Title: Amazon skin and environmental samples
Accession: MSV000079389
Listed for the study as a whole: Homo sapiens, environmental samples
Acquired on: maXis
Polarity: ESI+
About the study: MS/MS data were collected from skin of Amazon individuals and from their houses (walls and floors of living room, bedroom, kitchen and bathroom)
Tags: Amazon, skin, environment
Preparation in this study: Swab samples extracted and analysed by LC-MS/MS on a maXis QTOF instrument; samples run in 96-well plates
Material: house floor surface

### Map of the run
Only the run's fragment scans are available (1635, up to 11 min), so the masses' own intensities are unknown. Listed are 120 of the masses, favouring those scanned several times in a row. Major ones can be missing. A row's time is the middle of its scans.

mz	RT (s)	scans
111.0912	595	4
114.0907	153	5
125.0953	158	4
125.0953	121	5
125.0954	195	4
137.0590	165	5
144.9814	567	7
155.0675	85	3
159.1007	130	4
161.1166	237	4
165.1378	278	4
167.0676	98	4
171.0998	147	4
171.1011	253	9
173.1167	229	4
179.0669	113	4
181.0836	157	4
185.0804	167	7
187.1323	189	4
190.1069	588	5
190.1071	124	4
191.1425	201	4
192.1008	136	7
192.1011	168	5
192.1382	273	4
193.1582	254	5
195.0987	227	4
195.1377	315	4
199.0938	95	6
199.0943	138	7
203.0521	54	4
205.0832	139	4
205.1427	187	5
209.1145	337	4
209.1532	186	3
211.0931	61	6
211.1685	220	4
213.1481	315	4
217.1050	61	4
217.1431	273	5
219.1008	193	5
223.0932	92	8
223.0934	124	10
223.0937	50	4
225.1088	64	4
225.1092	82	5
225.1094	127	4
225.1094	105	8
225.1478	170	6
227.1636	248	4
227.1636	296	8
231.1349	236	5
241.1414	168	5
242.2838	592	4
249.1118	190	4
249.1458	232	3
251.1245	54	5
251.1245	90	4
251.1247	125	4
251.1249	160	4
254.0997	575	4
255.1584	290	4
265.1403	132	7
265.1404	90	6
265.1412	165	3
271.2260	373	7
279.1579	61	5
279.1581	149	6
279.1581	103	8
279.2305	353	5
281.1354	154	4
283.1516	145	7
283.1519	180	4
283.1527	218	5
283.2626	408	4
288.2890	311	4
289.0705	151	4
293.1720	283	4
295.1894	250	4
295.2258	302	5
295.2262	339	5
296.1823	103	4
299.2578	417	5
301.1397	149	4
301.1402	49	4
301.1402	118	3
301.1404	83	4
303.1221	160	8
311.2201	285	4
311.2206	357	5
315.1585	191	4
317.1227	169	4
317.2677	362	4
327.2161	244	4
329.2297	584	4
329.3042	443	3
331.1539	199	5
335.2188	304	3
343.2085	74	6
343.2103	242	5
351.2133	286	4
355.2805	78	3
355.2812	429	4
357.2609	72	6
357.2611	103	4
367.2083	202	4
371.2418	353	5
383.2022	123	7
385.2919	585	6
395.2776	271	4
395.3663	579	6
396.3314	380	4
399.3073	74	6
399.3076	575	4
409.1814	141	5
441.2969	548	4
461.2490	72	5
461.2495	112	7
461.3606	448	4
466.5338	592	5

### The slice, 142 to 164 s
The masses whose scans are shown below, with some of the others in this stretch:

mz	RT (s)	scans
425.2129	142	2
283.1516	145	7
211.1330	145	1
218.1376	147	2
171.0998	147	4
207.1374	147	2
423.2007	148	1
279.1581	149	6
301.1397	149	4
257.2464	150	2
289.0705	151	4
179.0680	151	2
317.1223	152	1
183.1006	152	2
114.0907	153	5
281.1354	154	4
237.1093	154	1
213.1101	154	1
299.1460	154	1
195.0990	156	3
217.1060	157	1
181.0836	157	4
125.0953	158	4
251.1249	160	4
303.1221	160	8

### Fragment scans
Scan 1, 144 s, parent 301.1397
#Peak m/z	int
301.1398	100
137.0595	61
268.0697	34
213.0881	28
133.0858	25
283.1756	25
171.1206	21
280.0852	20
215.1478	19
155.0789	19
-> Ion formula probably C16H22NaO4+. This scan alone may not settle the call. Some main peaks are unassigned, so the spectrum may be mixed.

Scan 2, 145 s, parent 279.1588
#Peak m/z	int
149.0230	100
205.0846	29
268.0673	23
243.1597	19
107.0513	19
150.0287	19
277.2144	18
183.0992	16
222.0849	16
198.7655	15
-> Ion C16H23O4+, likely [M+H]+ of C16H22O4; structure open. Some main peaks are unassigned, so the spectrum may be mixed.

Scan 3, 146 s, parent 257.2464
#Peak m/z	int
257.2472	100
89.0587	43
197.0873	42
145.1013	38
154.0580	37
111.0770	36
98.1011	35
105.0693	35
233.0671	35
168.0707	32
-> Ion formula probably C16H33O2+. This scan alone may not settle the call. Some main peaks are unassigned, so the spectrum may be mixed.

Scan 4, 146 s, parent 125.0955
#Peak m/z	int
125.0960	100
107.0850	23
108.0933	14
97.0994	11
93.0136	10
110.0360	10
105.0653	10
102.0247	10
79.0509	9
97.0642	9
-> Ion formula probably C8H13O+. This scan alone may not settle the call.

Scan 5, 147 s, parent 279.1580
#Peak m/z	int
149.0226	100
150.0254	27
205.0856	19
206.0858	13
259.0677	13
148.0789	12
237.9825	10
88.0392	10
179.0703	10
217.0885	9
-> [M+H]+ of C16H22O4; a weak lead is Dibutyl phthalate, CCCCOC(=O)c1ccccc1C(=O)OCCCC or something close to it.
Structure candidates for C16H22O4 [M+H]+, most likely first: Dibutyl phthalate, CCCCOC(=O)c1ccccc1C(=O)OCCCC, p=0.24; Butyl isobutyl phthalate, CCCCOC(=O)c1ccccc1C(=O)OCC(C)C, p=0.03; other, p=0.73
Assigned peaks: 149.0226 = C8H5O3+; 179.0703 = C10H11O3+; 205.0856 = C12H13O3+

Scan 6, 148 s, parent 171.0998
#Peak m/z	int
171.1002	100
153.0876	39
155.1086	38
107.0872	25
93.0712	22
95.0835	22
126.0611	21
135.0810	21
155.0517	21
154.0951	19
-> No formula scored well. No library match.

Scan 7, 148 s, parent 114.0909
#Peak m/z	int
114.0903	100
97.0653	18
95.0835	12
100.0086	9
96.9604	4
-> Ion formula C6H12NO+; adduct and structure open. This scan alone may not settle the call.

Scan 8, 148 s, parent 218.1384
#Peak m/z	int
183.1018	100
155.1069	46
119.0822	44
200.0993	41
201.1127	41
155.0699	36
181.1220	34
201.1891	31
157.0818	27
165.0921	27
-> Ion formula C10H20NO4+; adduct and structure open. Some main peaks are unassigned, so the spectrum may be mixed.

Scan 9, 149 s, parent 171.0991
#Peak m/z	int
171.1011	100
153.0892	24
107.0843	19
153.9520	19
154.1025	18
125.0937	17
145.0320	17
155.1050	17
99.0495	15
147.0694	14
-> Mass differences fit H2O to 153.0892, CH2O2 to 125.0937. No formula scored well. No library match.

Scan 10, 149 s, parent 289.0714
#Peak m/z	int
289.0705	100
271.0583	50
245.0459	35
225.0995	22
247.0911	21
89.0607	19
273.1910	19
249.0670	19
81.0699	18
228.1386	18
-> Ion formula probably C15H13O6+. Some main peaks are unassigned, so the spectrum may be mixed.

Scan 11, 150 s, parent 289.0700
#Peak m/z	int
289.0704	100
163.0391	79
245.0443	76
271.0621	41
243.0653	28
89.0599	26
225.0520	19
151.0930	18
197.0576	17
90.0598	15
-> Ion formula probably C15H13O6+.

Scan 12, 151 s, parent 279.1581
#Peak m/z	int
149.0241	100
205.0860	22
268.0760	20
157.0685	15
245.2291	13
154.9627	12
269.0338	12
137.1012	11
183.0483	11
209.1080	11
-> Ion formula C16H23O4+; adduct and structure open. This scan alone may not settle the call. Some main peaks are unassigned, so the spectrum may be mixed.

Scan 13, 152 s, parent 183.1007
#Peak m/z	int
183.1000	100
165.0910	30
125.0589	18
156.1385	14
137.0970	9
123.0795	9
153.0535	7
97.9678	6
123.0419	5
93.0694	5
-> Mass differences fit H2O to 165.0910, C2H4O2 to 123.0795. By mass alone: 137.0970 C9H13O+, 93.0694 C7H9+. No formula scored well. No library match.

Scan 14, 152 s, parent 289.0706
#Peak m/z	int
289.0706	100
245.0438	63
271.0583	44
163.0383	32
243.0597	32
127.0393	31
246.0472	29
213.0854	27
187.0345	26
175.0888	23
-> Ion formula C15H13O6+; adduct and structure open. Some main peaks are unassigned, so the spectrum may be mixed.

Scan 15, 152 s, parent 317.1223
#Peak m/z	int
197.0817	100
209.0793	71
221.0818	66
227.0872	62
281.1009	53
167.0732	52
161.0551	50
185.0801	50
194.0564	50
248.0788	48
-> Ion formula probably C14H21O8+. This scan alone may not settle the call. Some main peaks are unassigned, so the spectrum may be mixed.

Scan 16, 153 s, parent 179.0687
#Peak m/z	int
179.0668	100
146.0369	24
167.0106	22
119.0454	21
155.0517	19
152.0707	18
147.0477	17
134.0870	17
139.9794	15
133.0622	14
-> Ion formula probably C8H12NaO3+. This ion alone may not settle the call.

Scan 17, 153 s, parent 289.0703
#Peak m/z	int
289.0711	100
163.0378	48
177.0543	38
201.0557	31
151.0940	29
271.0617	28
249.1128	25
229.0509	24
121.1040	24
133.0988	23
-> Ion formula C15H13O6+; adduct and structure open. Some main peaks are unassigned, so the spectrum may be mixed.

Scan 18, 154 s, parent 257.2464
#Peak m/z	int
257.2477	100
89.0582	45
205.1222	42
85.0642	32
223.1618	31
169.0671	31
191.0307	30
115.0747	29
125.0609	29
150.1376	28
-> Ion formula probably C16H33O2+. This scan alone may not settle the call. Some main peaks are unassigned, so the spectrum may be mixed.

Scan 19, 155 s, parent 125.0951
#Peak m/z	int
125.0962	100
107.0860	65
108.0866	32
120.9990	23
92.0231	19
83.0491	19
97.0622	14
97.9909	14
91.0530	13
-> Mass differences fit C3H6 to 83.0491. By mass alone: 107.0860 C8H11+. No formula scored well. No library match.

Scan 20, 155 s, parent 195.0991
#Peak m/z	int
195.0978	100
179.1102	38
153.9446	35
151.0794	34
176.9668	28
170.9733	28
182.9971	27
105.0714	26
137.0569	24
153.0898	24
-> No formula scored well. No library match.

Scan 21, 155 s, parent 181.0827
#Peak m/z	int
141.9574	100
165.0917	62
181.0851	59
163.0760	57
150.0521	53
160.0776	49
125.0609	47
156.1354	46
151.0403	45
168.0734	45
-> Ion formula probably C8H14NaO3+. This scan alone may not settle the call. Some main peaks are unassigned, so the spectrum may be mixed.

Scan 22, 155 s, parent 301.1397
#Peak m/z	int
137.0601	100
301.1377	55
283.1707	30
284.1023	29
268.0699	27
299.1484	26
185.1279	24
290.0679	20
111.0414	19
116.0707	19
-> Comes out with scan 5, and together they fit one molecule, C16H22O4, as [M+H]+ there and [M+Na]+ here. From this scan alone: By mass alone: 116.0707 C5H10NO2+. No formula scored well. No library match.

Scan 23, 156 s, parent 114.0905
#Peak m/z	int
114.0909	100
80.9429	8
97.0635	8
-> Ion formula probably C6H12NO+.

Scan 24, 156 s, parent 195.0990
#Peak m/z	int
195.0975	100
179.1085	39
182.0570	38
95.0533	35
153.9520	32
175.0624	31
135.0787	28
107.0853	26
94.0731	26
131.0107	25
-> Mass differences fit C2H4O2 to 135.0787. No formula scored well. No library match.

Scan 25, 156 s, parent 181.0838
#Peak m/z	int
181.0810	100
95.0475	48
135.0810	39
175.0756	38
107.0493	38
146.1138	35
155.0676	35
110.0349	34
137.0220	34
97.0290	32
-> No formula scored well. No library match.

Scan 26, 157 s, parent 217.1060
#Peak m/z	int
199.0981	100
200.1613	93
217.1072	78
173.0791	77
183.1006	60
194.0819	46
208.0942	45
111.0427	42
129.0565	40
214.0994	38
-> No formula scored well. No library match.

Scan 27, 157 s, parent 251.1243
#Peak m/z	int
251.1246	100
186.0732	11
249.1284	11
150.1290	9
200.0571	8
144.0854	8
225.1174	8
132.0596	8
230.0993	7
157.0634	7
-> Ion formula probably C12H20NaO4+. This scan alone may not settle the call.

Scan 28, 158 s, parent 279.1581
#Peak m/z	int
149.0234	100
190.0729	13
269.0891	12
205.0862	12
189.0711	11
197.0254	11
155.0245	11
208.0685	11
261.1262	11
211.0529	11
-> Ion formula C16H23O4+; adduct and structure open. This scan alone may not settle the call.

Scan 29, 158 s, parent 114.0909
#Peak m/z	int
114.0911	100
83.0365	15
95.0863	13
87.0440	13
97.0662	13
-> Ion formula probably C6H12NO+.

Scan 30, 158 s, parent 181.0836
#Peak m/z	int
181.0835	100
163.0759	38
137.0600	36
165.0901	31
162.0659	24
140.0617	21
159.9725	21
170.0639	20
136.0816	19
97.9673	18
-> Ion formula probably C8H14NaO3+. This scan alone may not settle the call.

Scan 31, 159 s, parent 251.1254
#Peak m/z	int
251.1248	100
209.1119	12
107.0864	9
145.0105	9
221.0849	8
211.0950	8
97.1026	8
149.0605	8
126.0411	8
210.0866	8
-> Ion formula probably C12H20NaO4+. This scan alone may not settle the call.

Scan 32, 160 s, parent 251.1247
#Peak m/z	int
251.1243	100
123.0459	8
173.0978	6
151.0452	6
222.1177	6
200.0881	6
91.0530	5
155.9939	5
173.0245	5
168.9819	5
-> Ion formula probably C12H20NaO4+. This scan alone may not settle the call.

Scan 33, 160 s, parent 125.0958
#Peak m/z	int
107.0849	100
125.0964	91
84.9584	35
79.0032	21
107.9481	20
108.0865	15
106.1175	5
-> Ion formula probably C8H13O+.
Assigned peaks: 107.0849 = C8H11+; 125.0964 = C8H13O+ (precursor)

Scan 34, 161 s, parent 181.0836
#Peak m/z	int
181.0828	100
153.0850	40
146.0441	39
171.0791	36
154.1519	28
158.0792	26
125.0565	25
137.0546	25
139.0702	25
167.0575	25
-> Ion formula probably C8H14NaO3+. This scan alone may not settle the call. Some main peaks are unassigned, so the spectrum may be mixed.

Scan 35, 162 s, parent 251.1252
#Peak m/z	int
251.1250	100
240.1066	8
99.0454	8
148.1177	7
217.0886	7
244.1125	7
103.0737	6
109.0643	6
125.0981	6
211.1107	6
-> Ion formula probably C12H20NaO4+. This scan alone may not settle the call.

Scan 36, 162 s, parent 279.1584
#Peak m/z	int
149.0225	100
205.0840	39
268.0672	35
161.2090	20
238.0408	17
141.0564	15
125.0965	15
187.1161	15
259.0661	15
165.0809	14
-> Ion formula probably C16H23O4+. Some main peaks are unassigned, so the spectrum may be mixed.

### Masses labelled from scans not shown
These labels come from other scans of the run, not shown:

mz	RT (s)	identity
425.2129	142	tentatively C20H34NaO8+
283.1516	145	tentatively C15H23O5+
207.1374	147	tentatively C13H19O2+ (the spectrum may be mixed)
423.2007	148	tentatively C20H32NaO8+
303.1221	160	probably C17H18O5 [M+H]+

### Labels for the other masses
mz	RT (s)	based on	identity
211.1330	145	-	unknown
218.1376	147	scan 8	probably C10H20NO4+ (the spectrum may be mixed)
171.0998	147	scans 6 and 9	unknown
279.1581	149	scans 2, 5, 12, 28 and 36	tentatively Dibutyl phthalate or an isomer, C16H22O4 [M+H]+, usually a lab contaminant
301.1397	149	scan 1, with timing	probably [M+Na]+ of the molecule that gives 279.1581 (tentatively Dibutyl phthalate or an isomer), usually a lab contaminant
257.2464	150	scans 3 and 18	tentatively C16H33O2+ (the spectrum may be mixed)
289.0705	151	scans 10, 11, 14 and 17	tentatively C15H13O6+ (the spectrum may be mixed)
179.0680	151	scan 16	tentatively C8H12NaO3+
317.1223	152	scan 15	tentatively C14H21O8+ (the spectrum may be mixed)
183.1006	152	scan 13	unknown
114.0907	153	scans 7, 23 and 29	probably C6H12NO+
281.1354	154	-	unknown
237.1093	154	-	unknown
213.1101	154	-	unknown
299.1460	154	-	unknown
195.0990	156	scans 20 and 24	unknown
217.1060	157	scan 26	unknown
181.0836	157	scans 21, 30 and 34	tentatively C8H14NaO3+ (the spectrum may be mixed)
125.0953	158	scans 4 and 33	tentatively C8H13O+
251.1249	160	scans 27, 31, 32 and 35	tentatively C12H20NaO4+

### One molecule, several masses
- At 149 s, 2 masses probably come from one molecule, tentatively Dibutyl phthalate or an isomer (C16H22O4), usually a lab contaminant: 279.1581 [M+H]+ and 301.1397 [M+Na]+.